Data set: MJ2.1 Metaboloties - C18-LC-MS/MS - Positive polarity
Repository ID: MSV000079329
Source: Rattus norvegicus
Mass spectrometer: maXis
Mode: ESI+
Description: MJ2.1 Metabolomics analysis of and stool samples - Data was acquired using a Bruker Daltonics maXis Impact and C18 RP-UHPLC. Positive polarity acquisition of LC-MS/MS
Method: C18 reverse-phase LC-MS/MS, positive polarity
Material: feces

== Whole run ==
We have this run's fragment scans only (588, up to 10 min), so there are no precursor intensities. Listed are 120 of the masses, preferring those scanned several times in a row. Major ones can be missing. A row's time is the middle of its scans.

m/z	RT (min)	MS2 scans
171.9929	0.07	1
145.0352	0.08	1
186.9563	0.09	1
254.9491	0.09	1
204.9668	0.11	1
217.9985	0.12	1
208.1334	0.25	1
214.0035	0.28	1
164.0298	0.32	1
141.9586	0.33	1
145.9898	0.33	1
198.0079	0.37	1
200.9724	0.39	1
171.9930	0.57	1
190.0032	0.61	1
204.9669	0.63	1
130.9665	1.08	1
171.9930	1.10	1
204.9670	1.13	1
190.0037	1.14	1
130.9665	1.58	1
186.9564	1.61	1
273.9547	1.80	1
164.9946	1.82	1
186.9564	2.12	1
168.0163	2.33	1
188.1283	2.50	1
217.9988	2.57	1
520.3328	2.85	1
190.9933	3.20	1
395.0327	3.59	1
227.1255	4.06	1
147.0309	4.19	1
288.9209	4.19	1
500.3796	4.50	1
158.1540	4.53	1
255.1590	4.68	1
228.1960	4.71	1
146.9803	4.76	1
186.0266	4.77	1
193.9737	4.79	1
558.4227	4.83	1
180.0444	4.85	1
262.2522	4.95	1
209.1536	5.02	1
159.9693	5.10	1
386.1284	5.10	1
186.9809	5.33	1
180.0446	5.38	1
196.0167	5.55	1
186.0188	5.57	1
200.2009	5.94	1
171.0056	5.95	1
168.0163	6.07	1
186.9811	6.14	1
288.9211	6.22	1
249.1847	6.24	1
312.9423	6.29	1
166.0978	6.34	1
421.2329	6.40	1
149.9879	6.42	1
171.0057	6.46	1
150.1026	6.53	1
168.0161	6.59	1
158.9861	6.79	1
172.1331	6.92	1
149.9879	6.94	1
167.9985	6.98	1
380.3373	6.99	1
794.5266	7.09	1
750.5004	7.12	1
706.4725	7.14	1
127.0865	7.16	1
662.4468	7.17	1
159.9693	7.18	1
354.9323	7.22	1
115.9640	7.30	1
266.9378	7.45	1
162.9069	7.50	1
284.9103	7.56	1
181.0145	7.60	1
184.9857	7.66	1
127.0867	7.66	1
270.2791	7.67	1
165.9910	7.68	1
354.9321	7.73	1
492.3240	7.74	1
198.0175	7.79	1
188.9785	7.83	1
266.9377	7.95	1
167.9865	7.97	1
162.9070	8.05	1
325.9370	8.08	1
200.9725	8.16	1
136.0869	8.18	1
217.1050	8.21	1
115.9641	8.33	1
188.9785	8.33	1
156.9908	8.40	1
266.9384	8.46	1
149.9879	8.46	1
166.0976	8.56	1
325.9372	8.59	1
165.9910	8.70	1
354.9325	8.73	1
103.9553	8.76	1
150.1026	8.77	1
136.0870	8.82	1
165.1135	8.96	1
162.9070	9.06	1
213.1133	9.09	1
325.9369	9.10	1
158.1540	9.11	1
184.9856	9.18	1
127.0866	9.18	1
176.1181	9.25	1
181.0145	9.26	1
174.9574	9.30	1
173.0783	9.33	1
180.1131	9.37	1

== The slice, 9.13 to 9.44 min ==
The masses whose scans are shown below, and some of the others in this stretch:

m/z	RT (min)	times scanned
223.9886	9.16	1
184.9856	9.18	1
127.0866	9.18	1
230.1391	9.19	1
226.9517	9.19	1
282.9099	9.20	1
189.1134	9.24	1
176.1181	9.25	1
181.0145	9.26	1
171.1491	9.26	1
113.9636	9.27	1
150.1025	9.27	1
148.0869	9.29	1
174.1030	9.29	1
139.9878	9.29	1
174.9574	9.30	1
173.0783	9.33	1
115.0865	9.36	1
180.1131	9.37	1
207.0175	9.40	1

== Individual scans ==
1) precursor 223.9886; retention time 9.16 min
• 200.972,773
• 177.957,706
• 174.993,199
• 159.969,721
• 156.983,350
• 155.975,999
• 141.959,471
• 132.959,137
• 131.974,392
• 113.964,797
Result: Reads as inorganic or metal-containing ion.

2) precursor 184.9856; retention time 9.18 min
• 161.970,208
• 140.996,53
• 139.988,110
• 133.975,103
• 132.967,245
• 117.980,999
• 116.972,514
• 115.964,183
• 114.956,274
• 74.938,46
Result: Reads as inorganic or metal-containing ion.

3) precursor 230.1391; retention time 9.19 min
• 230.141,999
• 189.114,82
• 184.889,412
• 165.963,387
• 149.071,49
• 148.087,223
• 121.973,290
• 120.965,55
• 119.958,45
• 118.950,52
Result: Best ion formula, uncertain: C12H16N5+. This spectrum alone may not be enough to confirm it.

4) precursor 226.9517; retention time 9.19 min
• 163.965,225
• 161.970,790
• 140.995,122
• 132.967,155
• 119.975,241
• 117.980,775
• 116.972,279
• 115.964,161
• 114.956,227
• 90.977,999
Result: Reads as salt cluster ion.

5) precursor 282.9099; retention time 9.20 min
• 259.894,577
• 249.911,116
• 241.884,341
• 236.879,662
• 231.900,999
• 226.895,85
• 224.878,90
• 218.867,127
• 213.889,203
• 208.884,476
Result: Reads as inorganic or metal-containing ion.

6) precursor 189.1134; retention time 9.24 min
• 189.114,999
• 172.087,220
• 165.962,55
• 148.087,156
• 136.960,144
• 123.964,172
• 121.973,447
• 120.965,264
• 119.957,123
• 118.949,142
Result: Reads as inorganic or metal-containing ion.

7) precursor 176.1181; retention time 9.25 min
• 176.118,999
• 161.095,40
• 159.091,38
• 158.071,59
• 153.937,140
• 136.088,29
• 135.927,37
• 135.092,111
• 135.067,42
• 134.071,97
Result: Best ion formula, uncertain: C10H14N3+.
Annotated peaks:
176.118: C10H14N3+ (precursor)
161.095: C9H11N3+•
159.091: C10H11N2+ loss of NH3
136.088: C7H10N3+ loss of C3H4
135.092: C8H11N2+ loss of C2H3N
134.071: C7H8N3+ loss of C3H6

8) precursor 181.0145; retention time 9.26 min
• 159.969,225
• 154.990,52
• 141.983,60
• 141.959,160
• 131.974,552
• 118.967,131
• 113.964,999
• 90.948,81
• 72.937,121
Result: Reads as inorganic or metal-containing ion.

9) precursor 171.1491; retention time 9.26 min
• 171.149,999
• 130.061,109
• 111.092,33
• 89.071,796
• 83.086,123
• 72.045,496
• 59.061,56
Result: C9H19N2O+; most likely C9H18N2O as [M+H]+. No structure assigned.
Candidates for C9H18N2O [M+H]+, with the chance of each:
3-Cyclohexyl-1,1-dimethylurea, CN(C)C(=O)NC1CCCCC1, p=0.28
not listed, p=0.72
Annotated peaks:
171.149: C9H19N2O+ (precursor)
111.092: C6H11N2+ loss of C3H8O
89.071: C3H9N2O+ loss of C6H10
83.086: C6H11+ loss of C3H8N2O
72.045: C3H6NO+ loss of C6H13N
59.061: C2H7N2+

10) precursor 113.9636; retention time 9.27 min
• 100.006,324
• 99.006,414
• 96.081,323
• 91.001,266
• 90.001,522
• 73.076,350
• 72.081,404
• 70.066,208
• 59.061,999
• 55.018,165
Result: Not annotated.

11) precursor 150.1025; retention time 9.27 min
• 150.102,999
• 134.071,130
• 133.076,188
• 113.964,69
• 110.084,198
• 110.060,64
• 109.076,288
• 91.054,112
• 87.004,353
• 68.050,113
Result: Best ion formula, uncertain: C8H12N3+.
Annotated peaks:
150.102: C8H12N3+ (precursor)
134.071: C7H8N3+ loss of CH4
133.076: C8H9N2+ loss of NH3
109.076: C6H9N2+ loss of C2H3N
91.054: C7H7+ loss of CH5N3
68.050: C4H6N+ loss of C4H6N2

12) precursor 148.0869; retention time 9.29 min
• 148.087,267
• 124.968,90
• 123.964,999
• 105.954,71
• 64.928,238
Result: Best ion formula, uncertain: C8H10N3+. This spectrum alone may not be enough to confirm it. Some main peaks are unassigned, so the spectrum may be mixed.

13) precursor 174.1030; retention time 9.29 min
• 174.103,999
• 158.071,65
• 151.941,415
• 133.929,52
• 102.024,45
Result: Best ion formula, uncertain: C10H12N3+. This scan alone may not settle the call.

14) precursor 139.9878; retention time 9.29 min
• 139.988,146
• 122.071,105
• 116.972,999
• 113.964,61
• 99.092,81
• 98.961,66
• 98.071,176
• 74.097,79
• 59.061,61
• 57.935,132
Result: Likely nickel adduct ion: NiC4H6N2+.

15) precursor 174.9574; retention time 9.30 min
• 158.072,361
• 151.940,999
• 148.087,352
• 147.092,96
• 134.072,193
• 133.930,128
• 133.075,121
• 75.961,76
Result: Reads as inorganic or metal-containing ion.

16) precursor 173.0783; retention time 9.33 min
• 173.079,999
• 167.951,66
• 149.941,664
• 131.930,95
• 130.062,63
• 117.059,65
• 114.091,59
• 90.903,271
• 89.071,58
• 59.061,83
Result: Reads as inorganic or metal-containing ion.

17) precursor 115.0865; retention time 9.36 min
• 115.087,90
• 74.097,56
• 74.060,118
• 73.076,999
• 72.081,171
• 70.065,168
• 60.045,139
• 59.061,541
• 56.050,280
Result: C5H11N2O+; most likely C5H10N2O as [M+H]+. No structure assigned.
Candidates for C5H10N2O [M+H]+, with the chance of each:
N-(1-aminopropylidene)acetamide, CCC(N)=NC(C)=O, p=0.08
N-ethanimidoyl-N-methylacetamide, CC(=N)N(C)C(C)=O, p=0.05
not listed, p=0.87
Annotated peaks:
115.087: C5H11N2O+ (precursor)
74.060: C3H8NO+ loss of C2H3N
73.076: C3H9N2+ loss of C2H2O
72.081: C4H10N+ loss of HNCO
70.065: C4H8N+ loss of CH3NO
60.045: C2H6NO+ loss of C3H5N
59.061: C2H7N2+ loss of C3H4O
56.050: C3H6N+ loss of C2H5NO

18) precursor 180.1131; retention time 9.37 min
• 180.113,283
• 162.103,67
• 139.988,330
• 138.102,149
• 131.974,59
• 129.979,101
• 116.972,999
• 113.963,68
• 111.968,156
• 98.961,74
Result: Best ion formula, uncertain: C9H14N3O+. This ion alone may not settle the call. Some main peaks are unassigned, so the spectrum may be mixed.

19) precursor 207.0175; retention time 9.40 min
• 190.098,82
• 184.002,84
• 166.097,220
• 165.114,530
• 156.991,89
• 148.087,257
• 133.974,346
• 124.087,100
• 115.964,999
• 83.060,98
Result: No annotation.

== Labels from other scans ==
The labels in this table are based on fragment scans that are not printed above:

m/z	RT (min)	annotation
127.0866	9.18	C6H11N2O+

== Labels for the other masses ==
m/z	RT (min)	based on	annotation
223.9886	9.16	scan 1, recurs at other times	probably an inorganic or metal-containing ion (perhaps background, or a peak's tail)
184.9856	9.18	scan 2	probably an inorganic or metal-containing ion
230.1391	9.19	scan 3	tentatively C12H16N5+
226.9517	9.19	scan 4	probably a salt cluster ion
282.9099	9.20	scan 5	probably an inorganic or metal-containing ion
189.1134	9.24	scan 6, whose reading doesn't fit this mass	unlabelled
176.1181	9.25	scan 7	tentatively C10H14N3+
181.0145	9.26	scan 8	probably an inorganic or metal-containing ion
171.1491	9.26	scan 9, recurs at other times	probably C9H18N2O [M+H]+ (perhaps background, or a peak's tail)
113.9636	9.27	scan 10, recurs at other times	unlabelled (perhaps background, or a peak's tail)
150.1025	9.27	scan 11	tentatively C8H12N3+
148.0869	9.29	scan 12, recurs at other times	tentatively C8H10N3+ (the spectrum may be mixed) (perhaps background, or a peak's tail)
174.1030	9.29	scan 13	tentatively C10H12N3+
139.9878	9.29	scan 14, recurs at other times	probably a nickel adduct ion (perhaps background, or a peak's tail)
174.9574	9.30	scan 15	probably an inorganic or metal-containing ion
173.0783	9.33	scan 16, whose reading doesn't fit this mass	unlabelled
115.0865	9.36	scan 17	probably C5H10N2O [M+H]+
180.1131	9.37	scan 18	tentatively C9H14N3O+ (the spectrum may be mixed)
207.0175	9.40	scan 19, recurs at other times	unlabelled (perhaps background, or a peak's tail)